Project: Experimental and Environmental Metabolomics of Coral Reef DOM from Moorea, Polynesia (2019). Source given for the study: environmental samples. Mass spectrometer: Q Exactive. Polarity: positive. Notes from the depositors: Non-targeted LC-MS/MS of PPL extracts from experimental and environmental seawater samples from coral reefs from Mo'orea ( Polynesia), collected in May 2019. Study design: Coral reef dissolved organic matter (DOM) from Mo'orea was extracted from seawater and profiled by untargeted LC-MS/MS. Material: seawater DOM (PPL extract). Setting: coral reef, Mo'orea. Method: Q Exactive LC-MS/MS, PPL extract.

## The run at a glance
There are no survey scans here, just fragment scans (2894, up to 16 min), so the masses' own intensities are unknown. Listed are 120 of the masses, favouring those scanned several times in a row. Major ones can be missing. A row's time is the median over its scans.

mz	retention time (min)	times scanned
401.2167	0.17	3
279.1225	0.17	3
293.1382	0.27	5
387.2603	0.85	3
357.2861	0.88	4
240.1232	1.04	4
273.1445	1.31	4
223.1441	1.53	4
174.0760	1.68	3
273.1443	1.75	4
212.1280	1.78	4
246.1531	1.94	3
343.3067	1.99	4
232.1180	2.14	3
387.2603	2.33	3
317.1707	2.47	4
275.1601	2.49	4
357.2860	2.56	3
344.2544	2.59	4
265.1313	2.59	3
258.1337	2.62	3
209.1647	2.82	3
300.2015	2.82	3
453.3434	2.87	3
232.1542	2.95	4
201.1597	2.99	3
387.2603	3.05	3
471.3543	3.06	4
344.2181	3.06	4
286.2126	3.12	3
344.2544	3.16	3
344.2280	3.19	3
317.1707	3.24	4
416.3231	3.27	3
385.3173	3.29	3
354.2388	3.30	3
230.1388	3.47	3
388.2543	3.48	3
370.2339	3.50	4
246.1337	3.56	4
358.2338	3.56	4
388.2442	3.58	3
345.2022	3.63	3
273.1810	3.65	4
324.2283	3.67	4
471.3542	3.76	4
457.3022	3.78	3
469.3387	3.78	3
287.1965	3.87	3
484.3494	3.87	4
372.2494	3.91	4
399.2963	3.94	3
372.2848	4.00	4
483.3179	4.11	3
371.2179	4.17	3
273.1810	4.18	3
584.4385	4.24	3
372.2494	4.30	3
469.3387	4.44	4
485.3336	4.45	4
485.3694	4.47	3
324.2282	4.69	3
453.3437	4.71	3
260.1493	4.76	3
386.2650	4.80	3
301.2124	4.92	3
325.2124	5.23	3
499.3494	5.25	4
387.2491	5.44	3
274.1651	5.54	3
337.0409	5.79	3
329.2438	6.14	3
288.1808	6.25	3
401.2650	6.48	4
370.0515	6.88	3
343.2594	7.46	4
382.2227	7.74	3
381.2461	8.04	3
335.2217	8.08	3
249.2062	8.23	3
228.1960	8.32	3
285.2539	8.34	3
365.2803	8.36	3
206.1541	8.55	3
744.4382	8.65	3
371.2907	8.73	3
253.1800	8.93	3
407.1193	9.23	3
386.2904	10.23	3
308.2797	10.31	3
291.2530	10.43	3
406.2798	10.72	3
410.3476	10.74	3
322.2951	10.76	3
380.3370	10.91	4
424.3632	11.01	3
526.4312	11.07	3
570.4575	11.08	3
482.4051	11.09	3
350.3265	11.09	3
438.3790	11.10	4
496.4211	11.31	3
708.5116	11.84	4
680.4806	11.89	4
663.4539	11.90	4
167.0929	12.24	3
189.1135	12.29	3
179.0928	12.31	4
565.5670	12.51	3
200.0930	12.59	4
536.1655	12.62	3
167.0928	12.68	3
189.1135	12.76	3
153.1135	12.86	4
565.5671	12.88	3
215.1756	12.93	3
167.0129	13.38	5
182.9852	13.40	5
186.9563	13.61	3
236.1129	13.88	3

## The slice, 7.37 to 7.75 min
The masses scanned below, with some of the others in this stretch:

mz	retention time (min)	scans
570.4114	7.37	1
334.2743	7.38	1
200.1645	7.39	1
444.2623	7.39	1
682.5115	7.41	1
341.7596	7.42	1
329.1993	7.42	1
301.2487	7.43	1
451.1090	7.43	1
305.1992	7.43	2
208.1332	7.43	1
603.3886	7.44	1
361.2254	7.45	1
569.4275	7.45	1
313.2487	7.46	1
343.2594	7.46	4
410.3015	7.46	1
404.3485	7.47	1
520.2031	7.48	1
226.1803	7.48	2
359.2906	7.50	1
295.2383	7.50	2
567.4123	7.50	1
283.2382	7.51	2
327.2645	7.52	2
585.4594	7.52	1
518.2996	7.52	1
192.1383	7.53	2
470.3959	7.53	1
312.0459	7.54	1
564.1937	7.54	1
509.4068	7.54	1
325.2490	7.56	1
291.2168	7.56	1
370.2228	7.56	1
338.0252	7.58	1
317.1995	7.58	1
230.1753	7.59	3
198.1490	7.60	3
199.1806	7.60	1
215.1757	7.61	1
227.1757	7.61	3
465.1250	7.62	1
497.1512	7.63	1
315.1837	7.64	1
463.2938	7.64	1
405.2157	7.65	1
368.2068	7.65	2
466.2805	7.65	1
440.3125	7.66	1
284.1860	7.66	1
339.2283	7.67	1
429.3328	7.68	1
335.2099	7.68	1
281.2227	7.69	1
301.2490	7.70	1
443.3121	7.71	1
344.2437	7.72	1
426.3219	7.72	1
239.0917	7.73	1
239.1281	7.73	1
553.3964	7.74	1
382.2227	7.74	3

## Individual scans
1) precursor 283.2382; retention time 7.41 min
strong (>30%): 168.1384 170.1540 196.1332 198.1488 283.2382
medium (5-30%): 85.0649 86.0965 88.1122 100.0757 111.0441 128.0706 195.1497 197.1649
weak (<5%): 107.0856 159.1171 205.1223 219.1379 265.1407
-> The ion is C16H31N2O2+.
Annotated peaks:
  283.2382: C16H31N2O2+ precursor
  198.1488: C11H20NO2+ loss of C5H11N
  197.1649: C11H21N2O+ loss of C5H10O
  196.1332: C11H18NO2+ loss of C5H13N
  195.1497: C11H19N2O+ loss of C5H12O
  170.1540: C10H20NO+ loss of C6H11NO
  168.1384: C10H18NO+ loss of C6H13NO
  111.0441: C6H7O2+ loss of C10H24N2
  100.0757: C5H10NO+ loss of C11H21NO
  88.1122: C5H14N+ loss of C11H17NO2
  86.0965: C5H12N+ loss of C11H19NO2
  85.0649: C5H9O+ loss of C11H22N2O

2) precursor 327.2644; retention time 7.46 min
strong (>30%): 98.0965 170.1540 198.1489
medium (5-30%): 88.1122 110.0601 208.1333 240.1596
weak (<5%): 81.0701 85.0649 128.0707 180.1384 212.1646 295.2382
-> Ion C18H35N2O3+, likely [M+H]+ of C18H34N2O3; structure open.
Annotated peaks:
  240.1596: C13H22NO3+ loss of C5H13N
  212.1646: C12H22NO2+ loss of C6H13NO
  198.1489: C11H20NO2+ loss of C7H15NO
  170.1540: C10H20NO+ loss of C8H15NO2
  110.0601: C6H8NO+
  98.0965: C6H12N+
  88.1122: C5H14N+
  81.0701: C6H9+

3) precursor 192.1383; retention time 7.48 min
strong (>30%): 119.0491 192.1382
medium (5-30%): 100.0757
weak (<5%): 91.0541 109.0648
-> C12H17NO, seen as [M+H]+; assigned to DEET, CCN(CC)C(=O)c1cccc(C)c1. Class: Benzene and substituted derivatives.
Possible structures for C12H17NO [M+H]+ (probability):
  DEET, CCN(CC)C(=O)c1cccc(C)c1 (94%)
  not listed (6%)
Annotated peaks:
  192.1382: C12H18NO+ precursor
  119.0491: C8H7O+ (*C(=O)c1cccc(C)c1)
  100.0757: C5H10NO+ (*C(=O)N(CC)CC)

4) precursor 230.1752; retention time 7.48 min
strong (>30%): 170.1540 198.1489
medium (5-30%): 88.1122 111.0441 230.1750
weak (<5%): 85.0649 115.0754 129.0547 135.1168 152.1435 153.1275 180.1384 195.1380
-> Ion C12H24NO3+, likely [M+H]+ of C12H23NO3; structure open. Class: Fatty Acyls.
Annotated peaks:
  230.1750: C12H24NO3+ precursor
  198.1489: C11H20NO2+ loss of CH4O
  170.1540: C10H20NO+ loss of C2H4O2
  135.1168: C10H15+
  111.0441: C6H7O2+
  88.1122: C5H14N+ loss of C7H10O3
  85.0649: C5H9O+ loss of C7H15NO2

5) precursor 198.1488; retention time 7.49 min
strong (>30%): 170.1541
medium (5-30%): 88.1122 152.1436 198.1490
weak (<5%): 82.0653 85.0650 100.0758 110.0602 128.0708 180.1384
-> The ion is C11H20NO2+. May be an in-source fragment.
Annotated peaks:
  198.1490: C11H20NO2+ precursor
  170.1541: C10H20NO+ loss of CO
  152.1436: C10H18N+ loss of CH2O2
  88.1122: C5H14N+ loss of C6H6O2
  85.0650: C5H9O+ loss of C6H11NO

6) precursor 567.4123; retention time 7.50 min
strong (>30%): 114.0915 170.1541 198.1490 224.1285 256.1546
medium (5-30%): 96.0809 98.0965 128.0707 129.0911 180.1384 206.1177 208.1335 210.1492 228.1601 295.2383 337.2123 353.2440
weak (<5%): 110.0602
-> Fragments with one fitting formula: 170.1541 C10H20NO+, 129.0911 C7H13O2+, 114.0915 C6H12NO+, 98.0965 C6H12N+, 96.0809 C6H10N+. Ranked ion formulas (unconfirmed): C30H55N4O6+ 0.15.

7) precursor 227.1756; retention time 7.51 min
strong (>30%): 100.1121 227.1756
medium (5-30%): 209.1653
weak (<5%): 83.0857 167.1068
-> The ion is C12H23N2O2+.
Annotated peaks:
  227.1756: C12H23N2O2+ precursor
  209.1653: C12H21N2O+ loss of H2O
  100.1121: C6H14N+ loss of C6H9NO2
  83.0857: C6H11+ loss of C6H12N2O2

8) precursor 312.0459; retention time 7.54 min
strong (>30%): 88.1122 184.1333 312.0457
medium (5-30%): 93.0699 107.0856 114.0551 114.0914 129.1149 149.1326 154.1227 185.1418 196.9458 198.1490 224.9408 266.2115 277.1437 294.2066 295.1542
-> Fragments with one fitting formula: 114.0551 C5H8NO2+, 107.0856 C8H11+, 93.0699 C7H9+, 88.1122 C5H14N+.

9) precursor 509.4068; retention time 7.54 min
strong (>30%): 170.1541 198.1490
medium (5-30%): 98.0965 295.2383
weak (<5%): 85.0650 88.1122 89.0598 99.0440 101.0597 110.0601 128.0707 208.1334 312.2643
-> Fragments with one fitting formula: 170.1541 C10H20NO+, 98.0965 C6H12N+. Ranked ion formulas (unconfirmed): C28H53N4O4+ 0.36.

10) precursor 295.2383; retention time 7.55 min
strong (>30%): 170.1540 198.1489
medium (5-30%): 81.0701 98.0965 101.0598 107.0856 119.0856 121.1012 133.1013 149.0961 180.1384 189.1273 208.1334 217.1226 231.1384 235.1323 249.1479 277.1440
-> The ion is C17H31N2O2+.
Annotated peaks:
  208.1334: C12H18NO2+ loss of C5H13N
  198.1489: C11H20NO2+ loss of C6H11N
  180.1384: C11H18NO+ loss of C6H13NO
  170.1540: C10H20NO+ loss of C7H11NO
  149.0961: C10H13O+ loss of C7H18N2O
  133.1013: C10H13+ loss of C7H18N2O2
  121.1012: C9H13+ loss of C8H18N2O2
  119.0856: C9H11+ loss of C8H20N2O2
  107.0856: C8H11+ loss of C9H20N2O2
  101.0598: C5H9O2+ loss of C12H22N2
  98.0965: C6H12N+ loss of C11H19NO2
  81.0701: C6H9+

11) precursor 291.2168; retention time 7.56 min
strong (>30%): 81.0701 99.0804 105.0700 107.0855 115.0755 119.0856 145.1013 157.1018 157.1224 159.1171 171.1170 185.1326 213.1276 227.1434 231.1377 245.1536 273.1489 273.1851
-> Best ion formula, uncertain: C15H31O5+. This scan alone may not settle the call.
Annotated peaks:
  159.1171: C12H15+
  157.1224: C9H17O2+ loss of C6H14O3
  157.1018: C12H13+
  145.1013: C11H13+
  119.0856: C9H11+
  115.0755: C6H11O2+ loss of C9H20O3
  107.0855: C8H11+
  105.0700: C8H9+
  99.0804: C6H11O+ loss of C9H20O4
  81.0701: C6H9+

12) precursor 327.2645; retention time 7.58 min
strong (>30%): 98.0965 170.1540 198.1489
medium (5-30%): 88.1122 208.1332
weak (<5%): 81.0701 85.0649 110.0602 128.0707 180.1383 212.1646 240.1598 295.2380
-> Ion C18H35N2O3+, likely [M+H]+ of C18H34N2O3; structure open.
Annotated peaks:
  240.1598: C13H22NO3+ loss of C5H13N
  198.1489: C11H20NO2+ loss of C7H15NO
  170.1540: C10H20NO+ loss of C8H15NO2
  110.0602: C6H8NO+
  98.0965: C6H12N+
  88.1122: C5H14N+
  81.0701: C6H9+

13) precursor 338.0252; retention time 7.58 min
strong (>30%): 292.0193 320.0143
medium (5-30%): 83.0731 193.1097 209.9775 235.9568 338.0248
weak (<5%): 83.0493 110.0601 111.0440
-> Losses from the precursor: H2O to 320.0143, CH2O2 to 292.0193. Ranked ion formulas (unconfirmed): C15H13ClNO4S+ 0.61. If right, neutral C15H12ClNO4S, [M+H]+. Under C15H13ClNO4S+: fragments: 320.0143 C15H11ClNO3S+, 292.0193 C14H11ClNO2S+, 209.9775 C9H5ClNOS+, 110.0601 C6H8NO+.

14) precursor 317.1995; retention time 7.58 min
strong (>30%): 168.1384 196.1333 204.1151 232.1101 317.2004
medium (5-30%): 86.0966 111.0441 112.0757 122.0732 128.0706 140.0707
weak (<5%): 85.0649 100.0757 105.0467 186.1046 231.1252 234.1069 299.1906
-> Fragments with one fitting formula: 168.1384 C10H18NO+, 140.0707 C7H10NO2+, 112.0757 C6H10NO+, 111.0441 C6H7O2+, 86.0966 C5H12N+.

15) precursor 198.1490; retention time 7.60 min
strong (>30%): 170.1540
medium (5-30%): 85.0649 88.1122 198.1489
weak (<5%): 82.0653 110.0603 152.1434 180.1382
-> The ion is C11H20NO2+. May be an in-source fragment.
Annotated peaks:
  198.1489: C11H20NO2+ precursor
  170.1540: C10H20NO+ loss of CO
  152.1434: C10H18N+ loss of CH2O2
  88.1122: C5H14N+ loss of C6H6O2
  85.0649: C5H9O+ loss of C6H11NO

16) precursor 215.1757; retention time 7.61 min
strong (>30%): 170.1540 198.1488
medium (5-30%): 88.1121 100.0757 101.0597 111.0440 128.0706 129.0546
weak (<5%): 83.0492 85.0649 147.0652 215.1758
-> The ion is C11H23N2O2+.
Annotated peaks:
  215.1758: C11H23N2O2+ precursor
  198.1488: C11H20NO2+ loss of NH3
  170.1540: C10H20NO+ loss of CH3NO
  111.0440: C6H7O2+
  101.0597: C5H9O2+ loss of C6H14N2
  100.0757: C5H10NO+ loss of C6H13NO
  88.1121: C5H14N+ loss of C6H9NO2
  85.0649: C5H9O+ loss of C6H14N2O

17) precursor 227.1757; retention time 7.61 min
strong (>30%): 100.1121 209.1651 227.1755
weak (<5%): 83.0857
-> The ion is C12H23N2O2+.
Annotated peaks:
  227.1755: C12H23N2O2+ precursor
  209.1651: C12H21N2O+ loss of H2O
  100.1121: C6H14N+ loss of C6H9NO2
  83.0857: C6H11+ loss of C6H12N2O2

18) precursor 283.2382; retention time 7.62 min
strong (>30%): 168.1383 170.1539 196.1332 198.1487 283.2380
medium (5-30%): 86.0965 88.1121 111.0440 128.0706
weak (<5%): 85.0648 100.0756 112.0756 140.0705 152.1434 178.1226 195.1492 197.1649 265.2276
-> The ion is C16H31N2O2+.
Annotated peaks:
  283.2380: C16H31N2O2+ precursor
  265.2276: C16H29N2O+ loss of H2O
  198.1487: C11H20NO2+ loss of C5H11N
  196.1332: C11H18NO2+ loss of C5H13N
  170.1539: C10H20NO+ loss of C6H11NO
  168.1383: C10H18NO+ loss of C6H13NO
  140.0705: C7H10NO2+ loss of C9H21N
  112.0756: C6H10NO+ loss of C10H21NO
  111.0440: C6H7O2+ loss of C10H24N2
  88.1121: C5H14N+ loss of C11H17NO2
  86.0965: C5H12N+ loss of C11H19NO2
  85.0648: C5H9O+ loss of C11H22N2O

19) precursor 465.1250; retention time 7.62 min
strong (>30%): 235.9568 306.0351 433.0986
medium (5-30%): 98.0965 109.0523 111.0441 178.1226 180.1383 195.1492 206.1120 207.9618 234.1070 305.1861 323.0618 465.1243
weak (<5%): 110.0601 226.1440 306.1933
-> Losses from the precursor: CH4O to 433.0986. Fragments with one fitting formula: 111.0441 C6H7O2+, 98.0965 C6H12N+. Ranked ion formulas (unconfirmed): C22H26ClN2O5S+ 0.23.

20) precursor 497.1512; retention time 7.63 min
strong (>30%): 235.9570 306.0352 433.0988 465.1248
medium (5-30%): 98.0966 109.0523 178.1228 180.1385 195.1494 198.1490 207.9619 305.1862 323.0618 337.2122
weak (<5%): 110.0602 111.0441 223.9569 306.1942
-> Losses from the precursor: CH4O to 465.1248. Fragments with one fitting formula: 98.0966 C6H12N+.

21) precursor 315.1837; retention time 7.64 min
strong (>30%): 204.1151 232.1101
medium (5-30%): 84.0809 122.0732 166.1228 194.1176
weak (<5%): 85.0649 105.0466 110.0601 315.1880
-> Fragments with one fitting formula: 166.1228 C10H16NO+, 84.0809 C5H10N+. Possible markers: 84.0809 (lysine or pipecolate immonium).

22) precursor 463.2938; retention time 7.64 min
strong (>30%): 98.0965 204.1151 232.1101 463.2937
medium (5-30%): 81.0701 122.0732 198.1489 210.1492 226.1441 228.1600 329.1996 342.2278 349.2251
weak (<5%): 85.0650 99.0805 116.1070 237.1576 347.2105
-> Fragments with one fitting formula: 98.0965 C6H12N+, 81.0701 C6H9+.

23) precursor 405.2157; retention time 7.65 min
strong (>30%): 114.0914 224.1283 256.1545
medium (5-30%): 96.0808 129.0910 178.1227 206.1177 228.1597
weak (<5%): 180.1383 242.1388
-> Fragments with one fitting formula: 129.0910 C7H13O2+, 114.0914 C6H12NO+, 96.0808 C6H10N+.

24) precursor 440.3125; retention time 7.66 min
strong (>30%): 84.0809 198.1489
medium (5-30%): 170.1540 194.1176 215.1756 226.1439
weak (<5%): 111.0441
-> Ranked ion formulas (unconfirmed): C23H42N3O5+ 0.72; C21H47NO6P+ 0.10. If right, neutral C23H41N3O5, [M+H]+. Under C23H42N3O5+: assigned product ions: 226.1439 C12H20NO3+, 215.1756 C11H23N2O2+, 198.1489 C11H20NO2+, 194.1176 C11H16NO2+, 170.1540 C10H20NO+, 84.0809 C5H10N+.

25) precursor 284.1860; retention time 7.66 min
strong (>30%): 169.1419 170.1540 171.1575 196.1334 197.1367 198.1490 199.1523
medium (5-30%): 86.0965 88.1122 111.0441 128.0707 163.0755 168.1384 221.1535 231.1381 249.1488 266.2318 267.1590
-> Best ion formula, uncertain: C15H26NO4+.

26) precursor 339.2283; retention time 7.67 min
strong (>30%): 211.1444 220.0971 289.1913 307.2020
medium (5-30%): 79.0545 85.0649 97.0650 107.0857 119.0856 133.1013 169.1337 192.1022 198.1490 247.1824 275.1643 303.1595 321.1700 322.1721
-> Losses from the precursor: CH4O to 307.2020. Fragments with one fitting formula: 169.1337 C9H17N2O+, 133.1013 C10H13+, 119.0856 C9H11+, 107.0857 C8H11+, 97.0650 C6H9O+, 85.0649 C5H9O+, 79.0545 C6H7+. Ranked ion formulas (unconfirmed): C18H31N2O4+ 0.15.

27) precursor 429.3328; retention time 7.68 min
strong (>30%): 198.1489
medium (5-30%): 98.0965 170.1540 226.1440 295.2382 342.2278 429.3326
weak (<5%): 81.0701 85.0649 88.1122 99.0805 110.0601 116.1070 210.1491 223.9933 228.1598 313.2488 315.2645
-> Ranked ion formulas (unconfirmed): C23H45N2O5+ 0.71. If right, neutral C23H44N2O5, [M+H]+. Under C23H45N2O5+: fragments: 342.2278 C18H32NO5+, 315.2645 C17H35N2O3+, 295.2382 C17H31N2O2+, 228.1598 C12H22NO3+, 226.1440 C12H20NO3+, 198.1489 C11H20NO2+, 170.1540 C10H20NO+, 98.0965 C6H12N+, 88.1122 C5H14N+.

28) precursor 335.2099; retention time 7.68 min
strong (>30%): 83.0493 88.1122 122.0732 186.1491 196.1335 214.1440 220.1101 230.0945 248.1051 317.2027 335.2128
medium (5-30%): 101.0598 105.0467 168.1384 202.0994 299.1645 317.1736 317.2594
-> Fragments with one fitting formula: 168.1384 C10H18NO+, 101.0598 C5H9O2+, 88.1122 C5H14N+, 83.0493 C5H7O+.

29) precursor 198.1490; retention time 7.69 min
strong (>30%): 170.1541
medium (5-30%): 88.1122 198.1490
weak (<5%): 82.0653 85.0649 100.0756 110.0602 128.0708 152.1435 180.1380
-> The ion is C11H20NO2+. May be an in-source fragment.
Annotated peaks:
  198.1490: C11H20NO2+ precursor
  170.1541: C10H20NO+ loss of CO
  152.1435: C10H18N+ loss of CH2O2
  88.1122: C5H14N+ loss of C6H6O2
  85.0649: C5H9O+ loss of C6H11NO

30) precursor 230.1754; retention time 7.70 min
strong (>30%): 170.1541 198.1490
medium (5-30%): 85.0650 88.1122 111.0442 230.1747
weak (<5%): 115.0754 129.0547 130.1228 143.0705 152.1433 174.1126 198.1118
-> Ion C12H24NO3+, likely [M+H]+ of C12H23NO3; structure open. Class: Fatty Acyls.
Annotated peaks:
  230.1747: C12H24NO3+ precursor
  198.1490: C11H20NO2+ loss of CH4O
  170.1541: C10H20NO+ loss of C2H4O2
  111.0442: C6H7O2+
  88.1122: C5H14N+ loss of C7H10O3
  85.0650: C5H9O+ loss of C7H15NO2

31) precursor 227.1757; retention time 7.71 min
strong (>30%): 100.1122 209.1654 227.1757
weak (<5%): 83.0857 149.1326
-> The ion is C12H23N2O2+.
Annotated peaks:
  227.1757: C12H23N2O2+ precursor
  209.1654: C12H21N2O+ loss of H2O
  100.1122: C6H14N+ loss of C6H9NO2
  83.0857: C6H11+ loss of C6H12N2O2

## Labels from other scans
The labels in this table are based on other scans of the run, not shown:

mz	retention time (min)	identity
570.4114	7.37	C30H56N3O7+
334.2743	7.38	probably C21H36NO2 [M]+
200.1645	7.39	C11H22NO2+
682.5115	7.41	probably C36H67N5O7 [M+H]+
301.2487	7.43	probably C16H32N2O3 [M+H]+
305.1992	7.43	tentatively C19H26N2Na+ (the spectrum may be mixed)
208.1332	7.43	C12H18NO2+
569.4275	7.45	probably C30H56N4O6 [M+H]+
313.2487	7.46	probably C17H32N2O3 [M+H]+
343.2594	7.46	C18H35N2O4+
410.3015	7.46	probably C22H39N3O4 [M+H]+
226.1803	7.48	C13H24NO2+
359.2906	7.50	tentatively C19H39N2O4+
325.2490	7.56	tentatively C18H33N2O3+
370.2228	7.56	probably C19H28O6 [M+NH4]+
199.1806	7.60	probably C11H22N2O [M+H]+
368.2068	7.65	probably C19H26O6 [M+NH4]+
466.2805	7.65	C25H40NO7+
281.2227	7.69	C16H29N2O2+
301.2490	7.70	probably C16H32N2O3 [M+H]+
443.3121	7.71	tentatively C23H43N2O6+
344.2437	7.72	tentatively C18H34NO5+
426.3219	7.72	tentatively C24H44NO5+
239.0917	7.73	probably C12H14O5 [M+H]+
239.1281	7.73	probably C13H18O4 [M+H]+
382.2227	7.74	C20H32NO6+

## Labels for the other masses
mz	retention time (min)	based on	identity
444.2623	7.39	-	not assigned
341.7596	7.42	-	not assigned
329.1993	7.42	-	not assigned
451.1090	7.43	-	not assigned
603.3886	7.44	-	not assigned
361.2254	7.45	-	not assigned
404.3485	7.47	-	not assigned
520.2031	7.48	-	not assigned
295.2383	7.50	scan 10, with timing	probably [M+H-H2O]+ of the molecule that gives 313.2487 (C17H32N2O3)
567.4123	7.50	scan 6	not assigned
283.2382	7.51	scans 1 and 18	C16H31N2O2+
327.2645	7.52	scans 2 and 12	probably C18H34N2O3 [M+H]+
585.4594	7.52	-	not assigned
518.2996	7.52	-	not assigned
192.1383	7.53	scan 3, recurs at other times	DEET, C12H17NO [M+H]+ (perhaps background, or a peak's tail)
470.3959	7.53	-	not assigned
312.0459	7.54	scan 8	not assigned
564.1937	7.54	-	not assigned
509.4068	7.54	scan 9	not assigned
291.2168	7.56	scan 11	tentatively C15H31O5+
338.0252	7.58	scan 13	not assigned
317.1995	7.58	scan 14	not assigned
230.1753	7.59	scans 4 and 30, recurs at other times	probably C12H23NO3 [M+H]+ (perhaps background, or a peak's tail)
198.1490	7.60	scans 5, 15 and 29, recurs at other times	C11H20NO2+ (perhaps background, or a peak's tail)
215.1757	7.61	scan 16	C11H23N2O2+
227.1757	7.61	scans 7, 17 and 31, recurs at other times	C12H23N2O2+ (perhaps background, or a peak's tail)
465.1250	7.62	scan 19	not assigned
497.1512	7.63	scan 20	not assigned
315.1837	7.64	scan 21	not assigned
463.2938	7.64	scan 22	not assigned
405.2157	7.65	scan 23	not assigned
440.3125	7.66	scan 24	not assigned
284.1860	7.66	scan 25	tentatively C15H26NO4+
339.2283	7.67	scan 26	not assigned
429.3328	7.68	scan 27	not assigned
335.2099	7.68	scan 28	not assigned
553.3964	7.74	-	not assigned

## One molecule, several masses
- At 7.46 min, 2 masses probably come from one molecule, C17H32N2O3: 313.2487 [M+H]+ and 295.2383 [M+H-H2O]+.